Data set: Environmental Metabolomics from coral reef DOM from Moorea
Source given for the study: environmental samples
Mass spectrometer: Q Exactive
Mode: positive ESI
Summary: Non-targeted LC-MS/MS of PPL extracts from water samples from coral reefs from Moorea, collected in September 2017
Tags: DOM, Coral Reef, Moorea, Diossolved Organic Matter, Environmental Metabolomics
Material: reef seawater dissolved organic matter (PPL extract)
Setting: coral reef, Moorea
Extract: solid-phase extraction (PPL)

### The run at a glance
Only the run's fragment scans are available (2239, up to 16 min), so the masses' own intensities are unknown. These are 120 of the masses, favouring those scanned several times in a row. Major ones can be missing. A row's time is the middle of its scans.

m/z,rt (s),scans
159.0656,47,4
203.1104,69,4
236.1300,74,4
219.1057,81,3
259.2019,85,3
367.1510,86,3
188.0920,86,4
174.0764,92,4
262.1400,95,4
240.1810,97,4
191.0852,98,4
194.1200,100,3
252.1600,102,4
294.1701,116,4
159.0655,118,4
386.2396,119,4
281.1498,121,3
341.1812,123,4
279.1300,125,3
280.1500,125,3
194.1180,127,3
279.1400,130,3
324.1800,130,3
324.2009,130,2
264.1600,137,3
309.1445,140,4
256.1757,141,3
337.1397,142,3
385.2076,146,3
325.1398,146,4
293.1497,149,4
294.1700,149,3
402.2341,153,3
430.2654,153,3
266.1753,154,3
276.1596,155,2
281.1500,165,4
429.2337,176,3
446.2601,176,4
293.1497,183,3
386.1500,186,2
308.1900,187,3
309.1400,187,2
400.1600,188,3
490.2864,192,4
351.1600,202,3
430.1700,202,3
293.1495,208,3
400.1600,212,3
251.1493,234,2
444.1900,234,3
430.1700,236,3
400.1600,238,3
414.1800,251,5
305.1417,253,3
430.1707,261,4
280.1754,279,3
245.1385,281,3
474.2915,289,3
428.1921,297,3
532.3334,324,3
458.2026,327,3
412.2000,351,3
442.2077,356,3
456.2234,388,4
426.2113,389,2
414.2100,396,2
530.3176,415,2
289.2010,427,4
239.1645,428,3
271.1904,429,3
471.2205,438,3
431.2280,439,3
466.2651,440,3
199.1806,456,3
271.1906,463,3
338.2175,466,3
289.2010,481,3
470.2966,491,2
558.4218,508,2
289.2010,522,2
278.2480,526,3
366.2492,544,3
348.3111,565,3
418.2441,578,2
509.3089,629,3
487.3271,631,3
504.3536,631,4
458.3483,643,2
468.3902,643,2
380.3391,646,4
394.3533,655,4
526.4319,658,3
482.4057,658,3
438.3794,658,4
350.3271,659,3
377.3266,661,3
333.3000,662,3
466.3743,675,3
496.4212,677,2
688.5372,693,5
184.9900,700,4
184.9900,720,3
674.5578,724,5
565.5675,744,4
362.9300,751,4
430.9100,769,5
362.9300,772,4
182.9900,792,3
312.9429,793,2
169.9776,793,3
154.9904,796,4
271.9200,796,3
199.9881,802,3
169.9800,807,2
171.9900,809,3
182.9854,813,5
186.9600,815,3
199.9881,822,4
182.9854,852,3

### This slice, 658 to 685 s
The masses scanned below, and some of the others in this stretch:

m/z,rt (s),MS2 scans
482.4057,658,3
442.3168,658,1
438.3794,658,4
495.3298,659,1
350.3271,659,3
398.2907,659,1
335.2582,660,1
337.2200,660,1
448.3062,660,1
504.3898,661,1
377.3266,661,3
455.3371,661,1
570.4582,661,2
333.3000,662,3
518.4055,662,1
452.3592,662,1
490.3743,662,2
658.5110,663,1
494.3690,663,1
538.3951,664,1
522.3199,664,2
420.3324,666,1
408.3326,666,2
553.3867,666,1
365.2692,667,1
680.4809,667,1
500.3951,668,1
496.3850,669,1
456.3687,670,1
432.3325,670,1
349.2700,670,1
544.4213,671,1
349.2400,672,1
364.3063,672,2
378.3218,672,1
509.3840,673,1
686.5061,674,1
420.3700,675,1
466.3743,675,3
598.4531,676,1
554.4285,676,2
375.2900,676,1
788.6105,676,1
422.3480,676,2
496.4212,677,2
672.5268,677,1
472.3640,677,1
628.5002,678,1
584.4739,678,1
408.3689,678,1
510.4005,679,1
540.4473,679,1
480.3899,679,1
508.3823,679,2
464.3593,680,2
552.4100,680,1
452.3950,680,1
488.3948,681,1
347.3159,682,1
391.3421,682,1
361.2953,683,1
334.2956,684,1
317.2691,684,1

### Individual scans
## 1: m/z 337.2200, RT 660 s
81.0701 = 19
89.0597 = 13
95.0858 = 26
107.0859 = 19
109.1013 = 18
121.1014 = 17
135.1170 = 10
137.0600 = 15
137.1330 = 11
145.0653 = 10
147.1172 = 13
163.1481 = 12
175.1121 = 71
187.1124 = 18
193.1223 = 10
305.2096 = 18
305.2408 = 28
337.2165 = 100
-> By mass alone: 163.1481 C12H19+, 147.1172 C11H15+, 137.1330 C10H17+, 137.0600 C8H9O2+, 135.1170 C10H15+, 121.1014 C9H13+, 109.1013 C8H13+, 107.0859 C8H11+, 95.0858 C7H11+, 89.0597 C4H9O2+, 81.0701 C6H9+.

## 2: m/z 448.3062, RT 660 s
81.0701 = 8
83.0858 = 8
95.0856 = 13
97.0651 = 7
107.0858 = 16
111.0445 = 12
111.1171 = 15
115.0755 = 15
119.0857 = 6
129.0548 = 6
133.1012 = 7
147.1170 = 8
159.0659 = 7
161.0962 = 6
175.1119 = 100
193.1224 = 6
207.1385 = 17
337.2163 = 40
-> Ion formula C26H42NO5+; adduct and structure open.
Annotated peaks: m/z 81.0701 C6H9+; m/z 83.0858 C6H11+; m/z 95.0856 C7H11+; m/z 97.0651 C6H9O+; m/z 107.0858 C8H11+; m/z 111.0445 C6H7O2+; m/z 111.1171 C8H15+; m/z 115.0755 C6H11O2+; m/z 119.0857 C9H11+; m/z 129.0548 C6H9O3+; m/z 133.1012 C10H13+; m/z 147.1170 C11H15+; m/z 159.0659 C7H11O4+; m/z 161.0962 C11H13O+; m/z 175.1119 C12H15O+; m/z 193.1224 C12H17O2+; m/z 207.1385 C13H19O2+; m/z 337.2163 C23H29O2+

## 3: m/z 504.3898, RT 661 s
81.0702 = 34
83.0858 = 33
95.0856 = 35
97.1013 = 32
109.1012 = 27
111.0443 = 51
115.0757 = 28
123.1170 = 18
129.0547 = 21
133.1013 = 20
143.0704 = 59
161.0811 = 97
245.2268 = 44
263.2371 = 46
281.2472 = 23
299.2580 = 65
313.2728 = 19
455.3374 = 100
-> Ion C27H54NO7+, likely [M+NH4]+ of C27H50O7; structure open.
Annotated peaks: m/z 81.0702 C6H9+; m/z 83.0858 C6H11+; m/z 95.0856 C7H11+; m/z 97.1013 C7H13+; m/z 109.1012 C8H13+; m/z 111.0443 C6H7O2+; m/z 115.0757 C6H11O2+; m/z 123.1170 C9H15+; m/z 129.0547 C6H9O3+; m/z 133.1013 C10H13+; m/z 143.0704 C7H11O3+; m/z 161.0811 C7H13O4+; m/z 245.2268 C18H29+; m/z 263.2371 C18H31O+; m/z 281.2472 C18H33O2+; m/z 299.2580 C18H35O3+; m/z 455.3374 C26H47O6+

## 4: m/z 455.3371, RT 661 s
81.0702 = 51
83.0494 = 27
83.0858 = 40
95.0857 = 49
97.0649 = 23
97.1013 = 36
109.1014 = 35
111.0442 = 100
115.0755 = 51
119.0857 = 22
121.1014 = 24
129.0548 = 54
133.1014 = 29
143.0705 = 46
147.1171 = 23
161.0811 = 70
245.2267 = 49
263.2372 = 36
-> Ion formula C26H47O6+; adduct and structure open.
Annotated peaks: m/z 81.0702 C6H9+; m/z 83.0494 C5H7O+; m/z 83.0858 C6H11+; m/z 95.0857 C7H11+; m/z 97.0649 C6H9O+; m/z 97.1013 C7H13+; m/z 109.1014 C8H13+; m/z 111.0442 C6H7O2+; m/z 115.0755 C6H11O2+; m/z 119.0857 C9H11+; m/z 121.1014 C9H13+; m/z 129.0548 C6H9O3+; m/z 133.1014 C10H13+; m/z 143.0705 C7H11O3+; m/z 147.1171 C11H15+; m/z 161.0811 C7H13O4+; m/z 245.2267 C18H29+; m/z 263.2372 C18H31O+ (loss of C8H16O5)

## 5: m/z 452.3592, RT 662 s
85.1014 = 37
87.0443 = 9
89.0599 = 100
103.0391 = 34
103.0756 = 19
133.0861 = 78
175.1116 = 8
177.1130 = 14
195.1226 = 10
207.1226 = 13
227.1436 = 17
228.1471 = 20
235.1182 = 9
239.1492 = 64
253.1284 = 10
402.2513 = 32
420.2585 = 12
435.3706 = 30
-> Ion C23H50NO7+, likely [M+NH4]+ of C23H46O7; structure open.
Annotated peaks: m/z 85.1014 C6H13+; m/z 87.0443 C4H7O2+; m/z 89.0599 C4H9O2+; m/z 103.0391 C4H7O3+; m/z 103.0756 C5H11O2+; m/z 133.0861 C6H13O3+; m/z 175.1116 C12H15O+; m/z 177.1130 C8H17O4+; m/z 195.1226 C8H19O5+; m/z 207.1226 C9H19O5+; m/z 227.1436 C16H19O+; m/z 235.1182 C10H19O6+; m/z 239.1492 C10H23O6+; m/z 253.1284 C10H21O7+ (loss of C13H29N)

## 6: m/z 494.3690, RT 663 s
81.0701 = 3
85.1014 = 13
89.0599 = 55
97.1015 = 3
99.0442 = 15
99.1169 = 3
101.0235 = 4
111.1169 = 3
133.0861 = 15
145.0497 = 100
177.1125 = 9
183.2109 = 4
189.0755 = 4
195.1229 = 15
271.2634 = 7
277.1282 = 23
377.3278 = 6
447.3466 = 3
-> Ion C25H52NO8+, likely [M+NH4]+ of C25H48O8; structure open.
Annotated peaks: m/z 85.1014 C6H13+; m/z 89.0599 C4H9O2+; m/z 99.0442 C5H7O2+; m/z 133.0861 C6H13O3+; m/z 145.0497 C6H9O4+; m/z 177.1125 C8H17O4+; m/z 183.2109 C13H27+; m/z 189.0755 C8H13O5+; m/z 195.1229 C8H19O5+; m/z 271.2634 C17H35O2+; m/z 377.3278 C21H45O5+ (loss of C4H7NO3)
Chance of each structure for C25H48O8 [M+NH4]+: 0.22 CCCCCCCCCCCCCOCCOCCOCCOCCOC(=O)CCC(=O)O (in silico); 0.78 none of these

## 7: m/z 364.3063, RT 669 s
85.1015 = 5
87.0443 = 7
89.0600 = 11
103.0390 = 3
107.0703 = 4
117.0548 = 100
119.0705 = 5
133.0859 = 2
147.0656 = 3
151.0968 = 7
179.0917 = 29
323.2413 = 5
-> [M+NH4]+ of C19H38O5; a weak lead is methyl 2-[2-(2-dodecoxyethoxy)ethoxy]acetate, CCCCCCCCCCCCOCCOCCOCC(=O)OC or something close to it.
Annotated peaks: m/z 85.1015 C6H13+; m/z 87.0443 C4H7O2+; m/z 107.0703 C4H11O3+; m/z 117.0548 C5H9O3+; m/z 119.0705 C5H11O3+; m/z 151.0968 C6H15O4+; m/z 179.0917 C7H15O5+ (loss of C12H27N)

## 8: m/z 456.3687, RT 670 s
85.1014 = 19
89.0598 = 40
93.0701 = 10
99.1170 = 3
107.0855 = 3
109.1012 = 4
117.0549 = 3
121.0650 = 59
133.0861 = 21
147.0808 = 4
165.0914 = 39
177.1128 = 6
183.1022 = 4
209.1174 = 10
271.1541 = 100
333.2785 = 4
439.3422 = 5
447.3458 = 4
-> Ion C26H50NO5+, likely [M+NH4]+ of C26H46O5; structure open.
Annotated peaks: m/z 85.1014 C6H13+; m/z 93.0701 C7H9+; m/z 121.0650 C8H9O+; m/z 165.0914 C10H13O2+; m/z 209.1174 C12H17O3+; m/z 271.1541 C14H23O5+ (loss of C12H27N); m/z 439.3422 C26H47O5+ (loss of NH3)

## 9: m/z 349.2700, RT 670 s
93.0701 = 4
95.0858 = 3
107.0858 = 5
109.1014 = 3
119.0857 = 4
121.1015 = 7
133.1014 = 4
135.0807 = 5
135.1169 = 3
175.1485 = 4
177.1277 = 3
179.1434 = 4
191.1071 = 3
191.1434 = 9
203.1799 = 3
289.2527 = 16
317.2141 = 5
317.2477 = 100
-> By mass alone: 121.1015 C9H13+, 107.0858 C8H11+.

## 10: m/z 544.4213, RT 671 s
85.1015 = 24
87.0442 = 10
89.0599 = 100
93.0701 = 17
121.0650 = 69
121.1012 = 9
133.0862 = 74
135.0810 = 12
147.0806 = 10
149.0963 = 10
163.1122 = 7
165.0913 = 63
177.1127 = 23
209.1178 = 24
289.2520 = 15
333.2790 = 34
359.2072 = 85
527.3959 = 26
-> Ion C30H58NO7+, likely [M+NH4]+ of C30H54O7; structure open.
Annotated peaks: m/z 85.1015 C6H13+; m/z 87.0442 C4H7O2+; m/z 93.0701 C7H9+; m/z 121.0650 C8H9O+; m/z 121.1012 C9H13+; m/z 135.0810 C9H11O+; m/z 147.0806 C10H11O+; m/z 149.0963 C10H13O+; m/z 163.1122 C11H15O+; m/z 165.0913 C10H13O2+; m/z 209.1178 C12H17O3+; m/z 289.2520 C20H33O+; m/z 359.2072 C18H31O7+ (loss of C12H27N); m/z 527.3959 C30H55O7+ (loss of NH3)

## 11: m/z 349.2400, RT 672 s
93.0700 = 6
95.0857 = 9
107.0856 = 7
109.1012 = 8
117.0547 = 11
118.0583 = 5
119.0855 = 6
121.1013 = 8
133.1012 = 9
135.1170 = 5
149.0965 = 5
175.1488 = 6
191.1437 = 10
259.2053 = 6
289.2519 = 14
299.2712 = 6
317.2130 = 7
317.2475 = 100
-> By mass alone: 135.1170 C10H15+, 133.1012 C10H13+, 121.1013 C9H13+, 119.0855 C9H11+, 117.0547 C5H9O3+, 109.1012 C8H13+, 107.0856 C8H11+, 95.0857 C7H11+, 93.0700 C7H9+.

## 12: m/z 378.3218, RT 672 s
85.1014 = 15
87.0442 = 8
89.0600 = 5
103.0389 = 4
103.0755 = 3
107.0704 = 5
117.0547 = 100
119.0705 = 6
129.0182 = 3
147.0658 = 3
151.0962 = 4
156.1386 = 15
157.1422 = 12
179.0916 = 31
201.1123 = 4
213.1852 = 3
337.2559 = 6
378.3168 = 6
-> [M+NH4]+ of C20H40O5; a weak lead is methyl 2-[2-(2-tridecoxyethoxy)ethoxy]acetate, CCCCCCCCCCCCCOCCOCCOCC(=O)OC or something close to it.
Annotated peaks: m/z 85.1014 C6H13+; m/z 87.0442 C4H7O2+; m/z 103.0389 C4H7O3+; m/z 107.0704 C4H11O3+; m/z 117.0547 C5H9O3+; m/z 119.0705 C5H11O3+; m/z 156.1386 C9H18NO+; m/z 179.0916 C7H15O5+ (loss of C13H29N)
Chance of each structure for C20H40O5 [M+NH4]+: 0.40 methyl 2-[2-(2-tridecoxyethoxy)ethoxy]acetate, CCCCCCCCCCCCCOCCOCCOCC(=O)OC; 0.60 none of these

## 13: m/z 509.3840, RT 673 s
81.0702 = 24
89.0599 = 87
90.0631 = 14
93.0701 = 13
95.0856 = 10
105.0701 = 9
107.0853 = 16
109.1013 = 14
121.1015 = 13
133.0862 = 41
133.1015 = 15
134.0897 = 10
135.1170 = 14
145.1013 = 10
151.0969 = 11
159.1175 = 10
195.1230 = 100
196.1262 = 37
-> Ion C30H53O6+, likely [M+H]+ of C30H52O6; structure open.
Annotated peaks: m/z 81.0702 C6H9+; m/z 93.0701 C7H9+; m/z 95.0856 C7H11+; m/z 105.0701 C8H9+; m/z 107.0853 C8H11+; m/z 109.1013 C8H13+; m/z 121.1015 C9H13+; m/z 133.1015 C10H13+; m/z 135.1170 C10H15+; m/z 145.1013 C11H13+; m/z 151.0969 C6H15O4+; m/z 159.1175 C12H15+; m/z 195.1230 C8H19O5+

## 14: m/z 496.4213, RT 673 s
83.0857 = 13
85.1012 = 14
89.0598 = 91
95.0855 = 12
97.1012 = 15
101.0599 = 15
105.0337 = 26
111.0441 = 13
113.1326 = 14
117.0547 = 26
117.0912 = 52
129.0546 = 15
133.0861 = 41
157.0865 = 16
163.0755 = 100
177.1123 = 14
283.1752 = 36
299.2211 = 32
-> Ion C26H58NO7+, likely [M+NH4]+ of C26H54O7; structure open. A better scan would help confirm this.
Annotated peaks: m/z 83.0857 C6H11+; m/z 85.1012 C6H13+; m/z 95.0855 C7H11+; m/z 97.1012 C7H13+; m/z 101.0599 C5H9O2+; m/z 105.0337 C7H5O+; m/z 111.0441 C6H7O2+; m/z 113.1326 C8H17+; m/z 117.0547 C5H9O3+; m/z 117.0912 C6H13O2+; m/z 129.0546 C6H9O3+; m/z 157.0865 C8H13O3+; m/z 163.0755 C10H11O2+; m/z 283.1752 C12H27O7+
Chance of each structure for C26H54O7 [M+NH4]+: 0.28 3,6,9,12,15,18-Hexaoxadotriacontan-1-ol, CCCCCCCCCCCCCCOCCOCCOCCOCCOCCOCCO; 0.05 CCCCCCCCCCCCC(C)OCCOCCOCCOCCOCCOCCO (in silico); 0.67 none of these

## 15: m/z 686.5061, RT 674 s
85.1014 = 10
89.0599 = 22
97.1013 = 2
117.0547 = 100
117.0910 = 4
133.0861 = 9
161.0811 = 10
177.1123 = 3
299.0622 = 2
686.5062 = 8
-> [M+NH4]+ of C34H68O12; a weak lead is CCCCCCCCCCCCCOCCOCCOCCOCCOCCOCCOCCOCCOCCOCC(=O)OC or something close to it.
Annotated peaks: m/z 85.1014 C6H13+; m/z 89.0599 C4H9O2+; m/z 117.0547 C5H9O3+; m/z 117.0910 C6H13O2+; m/z 133.0861 C6H13O3+; m/z 161.0811 C7H13O4+; m/z 686.5062 C34H72NO12+ (precursor)

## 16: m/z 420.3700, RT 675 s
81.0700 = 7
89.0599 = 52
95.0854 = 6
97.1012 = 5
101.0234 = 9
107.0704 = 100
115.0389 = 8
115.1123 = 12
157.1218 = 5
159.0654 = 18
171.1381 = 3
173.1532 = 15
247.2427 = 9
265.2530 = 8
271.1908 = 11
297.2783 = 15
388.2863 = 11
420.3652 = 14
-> Ion C23H50NO5+, likely [M+NH4]+ of C23H46O5; structure open.
Annotated peaks: m/z 81.0700 C6H9+; m/z 95.0854 C7H11+; m/z 97.1012 C7H13+; m/z 101.0234 C4H5O3+; m/z 107.0704 C4H11O3+; m/z 115.0389 C5H7O3+; m/z 115.1123 C7H15O+; m/z 157.1218 C9H17O2+; m/z 159.0654 C7H11O4+; m/z 173.1532 C10H21O2+; m/z 420.3652 C23H50NO5+ (precursor)

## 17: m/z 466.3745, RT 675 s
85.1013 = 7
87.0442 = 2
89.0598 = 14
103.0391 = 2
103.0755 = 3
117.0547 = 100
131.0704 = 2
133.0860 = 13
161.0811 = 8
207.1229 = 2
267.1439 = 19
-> [M+NH4]+ of C24H48O7; a weak lead is CCCCCCCCCCCCCOCCOCCOCCOCCOCC(=O)OC or something close to it.
Annotated peaks: m/z 85.1013 C6H13+; m/z 117.0547 C5H9O3+; m/z 161.0811 C7H13O4+; m/z 267.1439 C11H23O7+ (loss of C13H29N)

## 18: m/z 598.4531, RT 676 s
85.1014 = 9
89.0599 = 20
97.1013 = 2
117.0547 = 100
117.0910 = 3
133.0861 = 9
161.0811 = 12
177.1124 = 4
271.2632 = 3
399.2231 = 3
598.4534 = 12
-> [M+NH4]+ of C30H60O10; a weak lead is CCCCCCCCCCCCCOCCOCCOCCOCCOCCOCCOCCOCC(=O)OC or something close to it.
Annotated peaks: m/z 85.1014 C6H13+; m/z 89.0599 C4H9O2+; m/z 117.0547 C5H9O3+; m/z 133.0861 C6H13O3+; m/z 161.0811 C7H13O4+; m/z 598.4534 C30H64NO10+ (precursor)

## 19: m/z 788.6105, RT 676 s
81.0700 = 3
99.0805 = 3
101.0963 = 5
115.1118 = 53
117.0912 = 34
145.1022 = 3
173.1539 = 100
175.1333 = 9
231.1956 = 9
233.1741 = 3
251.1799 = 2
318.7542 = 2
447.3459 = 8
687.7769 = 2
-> Ion C40H86NO13+, likely [M+NH4]+ of C40H82O13; structure open.
Annotated peaks: m/z 101.0963 C6H13O+; m/z 115.1118 C7H15O+; m/z 117.0912 C6H13O2+; m/z 173.1539 C10H21O2+; m/z 175.1333 C9H19O3+; m/z 231.1956 C13H27O3+
Chance of each structure for C40H82O13 [M+NH4]+: 0.49 CCCCOCC(C)OCC(C)OCC(C)OCC(C)OCC(C)OCC(C)OCC(C)OCC(C)OCC(C)OCC(C)OCC(C)OCC(C)O; 0.15 CCCCOC(C)COC(C)COC(C)COC(C)COC(C)COC(C)COC(C)COC(C)COC(C)COC(C)COC(C)COC(C)CO; 0.36 none of these

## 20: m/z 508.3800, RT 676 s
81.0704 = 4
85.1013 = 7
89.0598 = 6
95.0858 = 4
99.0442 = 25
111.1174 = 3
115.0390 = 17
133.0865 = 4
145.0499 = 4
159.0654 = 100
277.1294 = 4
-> By mass alone: 159.0654 C7H11O4+, 115.0390 C5H7O3+, 99.0442 C5H7O2+, 89.0598 C4H9O2+, 85.1013 C6H13+.

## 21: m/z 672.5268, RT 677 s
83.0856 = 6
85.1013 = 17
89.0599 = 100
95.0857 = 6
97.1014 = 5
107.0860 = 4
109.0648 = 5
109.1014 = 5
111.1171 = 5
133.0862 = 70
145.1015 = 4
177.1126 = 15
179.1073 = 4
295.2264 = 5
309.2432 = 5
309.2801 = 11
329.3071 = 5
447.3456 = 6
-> Ion C34H74NO11+, likely [M+NH4]+ of C34H70O11; structure open. Likely class: Organooxygen compounds.
Annotated peaks: m/z 83.0856 C6H11+; m/z 85.1013 C6H13+; m/z 89.0599 C4H9O2+; m/z 95.0857 C7H11+; m/z 97.1014 C7H13+; m/z 107.0860 C8H11+; m/z 109.0648 C7H9O+; m/z 109.1014 C8H13+; m/z 111.1171 C8H15+; m/z 133.0862 C6H13O3+; m/z 145.1015 C11H13+; m/z 177.1126 C8H17O4+; m/z 179.1073 C11H15O2+; m/z 295.2264 C18H31O3+; m/z 309.2432 C19H33O3+; m/z 309.2801 C20H37O2+
Chance of each structure for C34H70O11 [M+NH4]+: 0.19 CCCCCCCCCCCCCCOCCOCCOCCOCCOCCOCCOCCOCCOCCOCCO; 0.81 none of these

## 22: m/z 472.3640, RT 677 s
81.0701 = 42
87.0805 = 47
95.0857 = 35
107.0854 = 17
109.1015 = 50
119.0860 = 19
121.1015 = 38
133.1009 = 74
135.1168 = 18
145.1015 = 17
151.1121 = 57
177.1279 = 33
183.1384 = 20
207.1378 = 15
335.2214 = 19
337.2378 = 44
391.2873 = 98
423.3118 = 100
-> Tentative composition C26H50NO6+.
Annotated peaks: m/z 81.0701 C6H9+; m/z 87.0805 C5H11O+; m/z 95.0857 C7H11+; m/z 107.0854 C8H11+; m/z 109.1015 C8H13+; m/z 119.0860 C9H11+; m/z 121.1015 C9H13+; m/z 133.1009 C10H13+; m/z 135.1168 C10H15+; m/z 145.1015 C11H13+; m/z 151.1121 C10H15O+; m/z 177.1279 C12H17O+; m/z 183.1384 C11H19O2+; m/z 207.1378 C13H19O2+; m/z 423.3118 C25H43O5+

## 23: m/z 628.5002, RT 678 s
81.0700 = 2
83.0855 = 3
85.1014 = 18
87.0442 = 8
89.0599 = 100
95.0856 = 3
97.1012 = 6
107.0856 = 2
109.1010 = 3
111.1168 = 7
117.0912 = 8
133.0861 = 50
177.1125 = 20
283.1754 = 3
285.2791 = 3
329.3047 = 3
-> [M+NH4]+ of C32H66O10; a weak lead is CCCCCCCCCCCCCCOCCOCCOCCOCCOCCOCCOCCOCCOCCO or something close to it. Likely class: Organooxygen compounds.
Annotated peaks: m/z 85.1014 C6H13+; m/z 87.0442 C4H7O2+; m/z 89.0599 C4H9O2+; m/z 97.1012 C7H13+; m/z 111.1168 C8H15+; m/z 117.0912 C6H13O2+; m/z 133.0861 C6H13O3+; m/z 177.1125 C8H17O4+

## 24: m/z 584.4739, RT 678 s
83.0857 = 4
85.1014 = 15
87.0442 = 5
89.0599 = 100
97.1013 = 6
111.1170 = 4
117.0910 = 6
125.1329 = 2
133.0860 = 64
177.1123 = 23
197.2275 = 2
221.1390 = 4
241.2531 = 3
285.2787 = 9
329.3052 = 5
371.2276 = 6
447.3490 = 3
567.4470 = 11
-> [M+NH4]+ of C30H62O9; a weak lead is CCCCCCCCCCCCCCOCCOCCOCCOCCOCCOCCOCCOCCO or something close to it. Likely class: Organooxygen compounds.
Annotated peaks: m/z 85.1014 C6H13+; m/z 87.0442 C4H7O2+; m/z 89.0599 C4H9O2+; m/z 97.1013 C7H13+; m/z 111.1170 C8H15+; m/z 117.0910 C6H13O2+; m/z 133.0860 C6H13O3+; m/z 177.1123 C8H17O4+; m/z 221.1390 C10H21O5+; m/z 285.2787 C18H37O2+; m/z 371.2276 C16H35O9+; m/z 567.4470 C30H63O9+ (loss of NH3)

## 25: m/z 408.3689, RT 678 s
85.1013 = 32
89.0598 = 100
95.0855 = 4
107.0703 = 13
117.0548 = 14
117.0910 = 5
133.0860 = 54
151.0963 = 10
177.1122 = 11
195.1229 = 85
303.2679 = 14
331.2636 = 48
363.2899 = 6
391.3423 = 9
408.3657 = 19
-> [M+NH4]+ of C22H46O5; a weak lead is 2-[2-[2-(2-tetradecoxyethoxy)ethoxy]ethoxy]ethanol, CCCCCCCCCCCCCCOCCOCCOCCOCCO or something close to it.
Annotated peaks: m/z 85.1013 C6H13+; m/z 107.0703 C4H11O3+; m/z 117.0548 C5H9O3+; m/z 117.0910 C6H13O2+; m/z 151.0963 C6H15O4+; m/z 195.1229 C8H19O5+; m/z 391.3423 C22H47O5+ (loss of NH3); m/z 408.3657 C22H50NO5+ (precursor)

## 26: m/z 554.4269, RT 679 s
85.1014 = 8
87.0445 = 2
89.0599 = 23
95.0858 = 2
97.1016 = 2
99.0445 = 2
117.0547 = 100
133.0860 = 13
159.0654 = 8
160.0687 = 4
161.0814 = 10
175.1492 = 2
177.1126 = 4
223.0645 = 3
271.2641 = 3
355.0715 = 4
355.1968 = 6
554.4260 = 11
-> Ion C28H60NO9+, likely [M+NH4]+ of C28H56O9; structure open.
Annotated peaks: m/z 85.1014 C6H13+; m/z 89.0599 C4H9O2+; m/z 117.0547 C5H9O3+; m/z 133.0860 C6H13O3+; m/z 159.0654 C7H11O4+; m/z 161.0814 C7H13O4+; m/z 177.1126 C8H17O4+; m/z 355.1968 C15H31O9+ (loss of C13H29N); m/z 554.4260 C28H60NO9+ (precursor)
Chance of each structure for C28H56O9 [M+NH4]+: 0.29 CCCCCCCCCCCCCOCCOCCOCCOCCOCCOCCOCC(=O)OC; 0.19 CCCCCCCCCCCCCOCCOCCOCCOCCOCCOCCOCCC(=O)O; 0.52 none of these

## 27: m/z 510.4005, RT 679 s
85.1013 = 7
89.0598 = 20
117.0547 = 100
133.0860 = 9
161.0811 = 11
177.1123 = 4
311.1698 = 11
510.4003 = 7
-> [M+NH4]+ of C26H52O8; a weak lead is CCCCCCCCCCCCCOCCOCCOCCOCCOCCOCC(=O)OC or something close to it.
Annotated peaks: m/z 85.1013 C6H13+; m/z 89.0598 C4H9O2+; m/z 117.0547 C5H9O3+; m/z 133.0860 C6H13O3+; m/z 161.0811 C7H13O4+; m/z 177.1123 C8H17O4+; m/z 311.1698 C13H27O8+ (loss of C13H29N); m/z 510.4003 C26H56NO8+ (precursor)

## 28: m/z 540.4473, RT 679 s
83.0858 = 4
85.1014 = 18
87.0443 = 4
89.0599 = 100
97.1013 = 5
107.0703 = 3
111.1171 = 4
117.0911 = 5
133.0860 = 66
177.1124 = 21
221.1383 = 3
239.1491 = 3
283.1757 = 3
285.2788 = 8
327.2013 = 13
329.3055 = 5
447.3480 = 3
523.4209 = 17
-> [M+NH4]+ of C28H58O8; a weak lead is CCCCCCCCCCCCCCOCCOCCOCCOCCOCCOCCOCCO or something close to it.
Annotated peaks: m/z 85.1014 C6H13+; m/z 97.1013 C7H13+; m/z 111.1171 C8H15+; m/z 117.0911 C6H13O2+; m/z 285.2788 C18H37O2+; m/z 327.2013 C14H31O8+; m/z 523.4209 C28H59O8+ (loss of NH3)

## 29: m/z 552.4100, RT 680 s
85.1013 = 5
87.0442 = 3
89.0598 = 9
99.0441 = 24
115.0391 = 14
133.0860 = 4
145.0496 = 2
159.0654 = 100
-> Ion C28H58NO9+, likely [M+NH4]+ of C28H54O9; structure open. Likely class: Carboxylic acids and derivatives.
Annotated peaks: m/z 85.1013 C6H13+; m/z 89.0598 C4H9O2+; m/z 99.0441 C5H7O2+; m/z 115.0391 C5H7O3+; m/z 159.0654 C7H11O4+
Chance of each structure for C28H54O9 [M+NH4]+: 0.14 CCCCCCCCCCCCCOCCOCCOCCOCCOCCOC(=O)CCC(=O)OC (in silico); 0.03 CCCCCCCCCCCCCOCCOCCOCCOCCOCCOC(=O)CCCC(=O)O (in silico); 0.83 none of these

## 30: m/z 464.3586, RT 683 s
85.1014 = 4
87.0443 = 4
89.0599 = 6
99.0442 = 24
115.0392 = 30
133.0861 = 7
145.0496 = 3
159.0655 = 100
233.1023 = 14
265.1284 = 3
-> Ion C24H50NO7+, likely [M+NH4]+ of C24H46O7; structure open.
Annotated peaks: m/z 87.0443 C4H7O2+; m/z 99.0442 C5H7O2+; m/z 115.0392 C5H7O3+; m/z 159.0655 C7H11O4+; m/z 233.1023 C10H17O6+

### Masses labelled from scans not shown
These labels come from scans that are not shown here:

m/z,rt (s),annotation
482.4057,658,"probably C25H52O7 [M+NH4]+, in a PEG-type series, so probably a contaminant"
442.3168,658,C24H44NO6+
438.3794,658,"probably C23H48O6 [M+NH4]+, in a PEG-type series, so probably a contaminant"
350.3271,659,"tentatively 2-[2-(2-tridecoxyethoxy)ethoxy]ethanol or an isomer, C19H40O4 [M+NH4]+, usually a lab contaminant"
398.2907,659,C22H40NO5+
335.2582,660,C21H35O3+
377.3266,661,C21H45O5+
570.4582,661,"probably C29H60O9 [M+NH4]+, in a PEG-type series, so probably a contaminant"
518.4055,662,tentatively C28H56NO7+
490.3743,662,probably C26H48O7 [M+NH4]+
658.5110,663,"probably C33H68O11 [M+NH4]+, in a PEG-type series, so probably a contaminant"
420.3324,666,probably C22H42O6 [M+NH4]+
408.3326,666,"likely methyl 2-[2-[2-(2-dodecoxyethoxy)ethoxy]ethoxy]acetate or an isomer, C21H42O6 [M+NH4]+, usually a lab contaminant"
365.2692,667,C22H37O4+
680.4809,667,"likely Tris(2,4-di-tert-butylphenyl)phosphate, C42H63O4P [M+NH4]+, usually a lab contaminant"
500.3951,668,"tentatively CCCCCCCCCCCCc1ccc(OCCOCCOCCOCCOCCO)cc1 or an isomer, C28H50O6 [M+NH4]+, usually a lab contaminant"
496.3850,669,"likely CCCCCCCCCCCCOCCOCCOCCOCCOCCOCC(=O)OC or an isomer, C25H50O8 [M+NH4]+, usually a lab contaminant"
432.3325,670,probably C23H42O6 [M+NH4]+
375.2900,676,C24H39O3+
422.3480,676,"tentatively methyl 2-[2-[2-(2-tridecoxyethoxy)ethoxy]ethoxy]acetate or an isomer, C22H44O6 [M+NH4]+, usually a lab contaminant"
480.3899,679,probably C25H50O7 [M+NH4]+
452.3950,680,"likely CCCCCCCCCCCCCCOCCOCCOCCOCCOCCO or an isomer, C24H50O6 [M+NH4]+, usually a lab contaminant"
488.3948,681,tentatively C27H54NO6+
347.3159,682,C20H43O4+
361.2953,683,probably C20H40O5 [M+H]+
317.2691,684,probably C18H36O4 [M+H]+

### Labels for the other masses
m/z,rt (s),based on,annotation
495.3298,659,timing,probably [M+Na]+ of the molecule that gives 490.3743 (C26H48O7)
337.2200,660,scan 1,no label
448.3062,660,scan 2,C26H42NO5+
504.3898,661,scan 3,probably C27H50O7 [M+NH4]+
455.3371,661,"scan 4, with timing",probably [M+H-H2O]+ of the molecule that gives 490.3743 (C26H48O7)
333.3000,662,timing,"probably [M+H]+ of the molecule that gives 350.3271 (tentatively 2-[2-(2-tridecoxyethoxy)ethoxy]ethanol or an isomer), usually a lab contaminant"
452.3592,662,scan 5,probably C23H46O7 [M+NH4]+
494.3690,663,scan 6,probably C25H48O8 [M+NH4]+
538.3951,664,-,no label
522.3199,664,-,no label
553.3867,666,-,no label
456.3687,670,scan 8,probably C26H46O5 [M+NH4]+
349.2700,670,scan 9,no label
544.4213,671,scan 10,probably C30H54O7 [M+NH4]+
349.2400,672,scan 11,no label
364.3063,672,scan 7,"tentatively methyl 2-[2-(2-dodecoxyethoxy)ethoxy]acetate or an isomer, C19H38O5 [M+NH4]+, usually a lab contaminant"
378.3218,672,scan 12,"tentatively methyl 2-[2-(2-tridecoxyethoxy)ethoxy]acetate or an isomer, C20H40O5 [M+NH4]+, usually a lab contaminant"
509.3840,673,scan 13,probably C30H52O6 [M+H]+
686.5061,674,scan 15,"tentatively CCCCCCCCCCCCCOCCOCCOCCOCCOCCOCCOCCOCCOCCOCC(=O)OC or an isomer, C34H68O12 [M+NH4]+, usually a lab contaminant"
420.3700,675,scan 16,probably C23H46O5 [M+NH4]+
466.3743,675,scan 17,"tentatively CCCCCCCCCCCCCOCCOCCOCCOCCOCC(=O)OC or an isomer, C24H48O7 [M+NH4]+, usually a lab contaminant"
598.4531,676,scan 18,"tentatively CCCCCCCCCCCCCOCCOCCOCCOCCOCCOCCOCCOCC(=O)OC or an isomer, C30H60O10 [M+NH4]+, usually a lab contaminant"
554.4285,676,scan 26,"probably C28H56O9 [M+NH4]+, in a PEG-type series, so probably a contaminant"
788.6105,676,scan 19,probably C40H82O13 [M+NH4]+
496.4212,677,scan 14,"probably C26H54O7 [M+NH4]+, in a PEG-type series, so probably a contaminant"
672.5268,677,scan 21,"probably C34H70O11 [M+NH4]+, in a PEG-type series, so probably a contaminant"
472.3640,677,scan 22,tentatively C26H50NO6+
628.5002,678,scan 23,"tentatively CCCCCCCCCCCCCCOCCOCCOCCOCCOCCOCCOCCOCCOCCO or an isomer, C32H66O10 [M+NH4]+, usually a lab contaminant"
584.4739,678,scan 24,"tentatively CCCCCCCCCCCCCCOCCOCCOCCOCCOCCOCCOCCOCCO or an isomer, C30H62O9 [M+NH4]+, usually a lab contaminant"
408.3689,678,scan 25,"tentatively 2-[2-[2-(2-tetradecoxyethoxy)ethoxy]ethoxy]ethanol or an isomer, C22H46O5 [M+NH4]+, usually a lab contaminant"
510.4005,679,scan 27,"tentatively CCCCCCCCCCCCCOCCOCCOCCOCCOCCOCC(=O)OC or an isomer, C26H52O8 [M+NH4]+, usually a lab contaminant"
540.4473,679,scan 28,"tentatively CCCCCCCCCCCCCCOCCOCCOCCOCCOCCOCCOCCO or an isomer, C28H58O8 [M+NH4]+, usually a lab contaminant"
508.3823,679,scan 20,no label
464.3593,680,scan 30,probably C24H46O7 [M+NH4]+
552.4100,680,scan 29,probably C28H54O9 [M+NH4]+
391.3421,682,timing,"probably [M+H]+ of the molecule that gives 408.3689 (C22H46O5), usually a lab contaminant"
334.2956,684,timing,probably [M+NH4]+ of the molecule that gives 317.2691 (C18H36O4)

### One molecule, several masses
- At 659 s, 2 masses probably come from one molecule, tentatively 2-[2-(2-tridecoxyethoxy)ethoxy]ethanol or an isomer (C19H40O4), usually a lab contaminant: 350.3271 [M+NH4]+ and 333.3000 [M+H]+.
- At 662 s, 3 masses probably come from one molecule, C26H48O7: 490.3743 [M+NH4]+, 495.3298 [M+Na]+ and 455.3371 [M+H-H2O]+.
- At 678 s, 2 masses probably come from one molecule, tentatively 2-[2-[2-(2-tetradecoxyethoxy)ethoxy]ethoxy]ethanol or an isomer (C22H46O5), usually a lab contaminant: 408.3689 [M+NH4]+ and 391.3421 [M+H]+.
- At 684 s, 2 masses probably come from one molecule, C18H36O4: 317.2691 [M+H]+ and 334.2956 [M+NH4]+.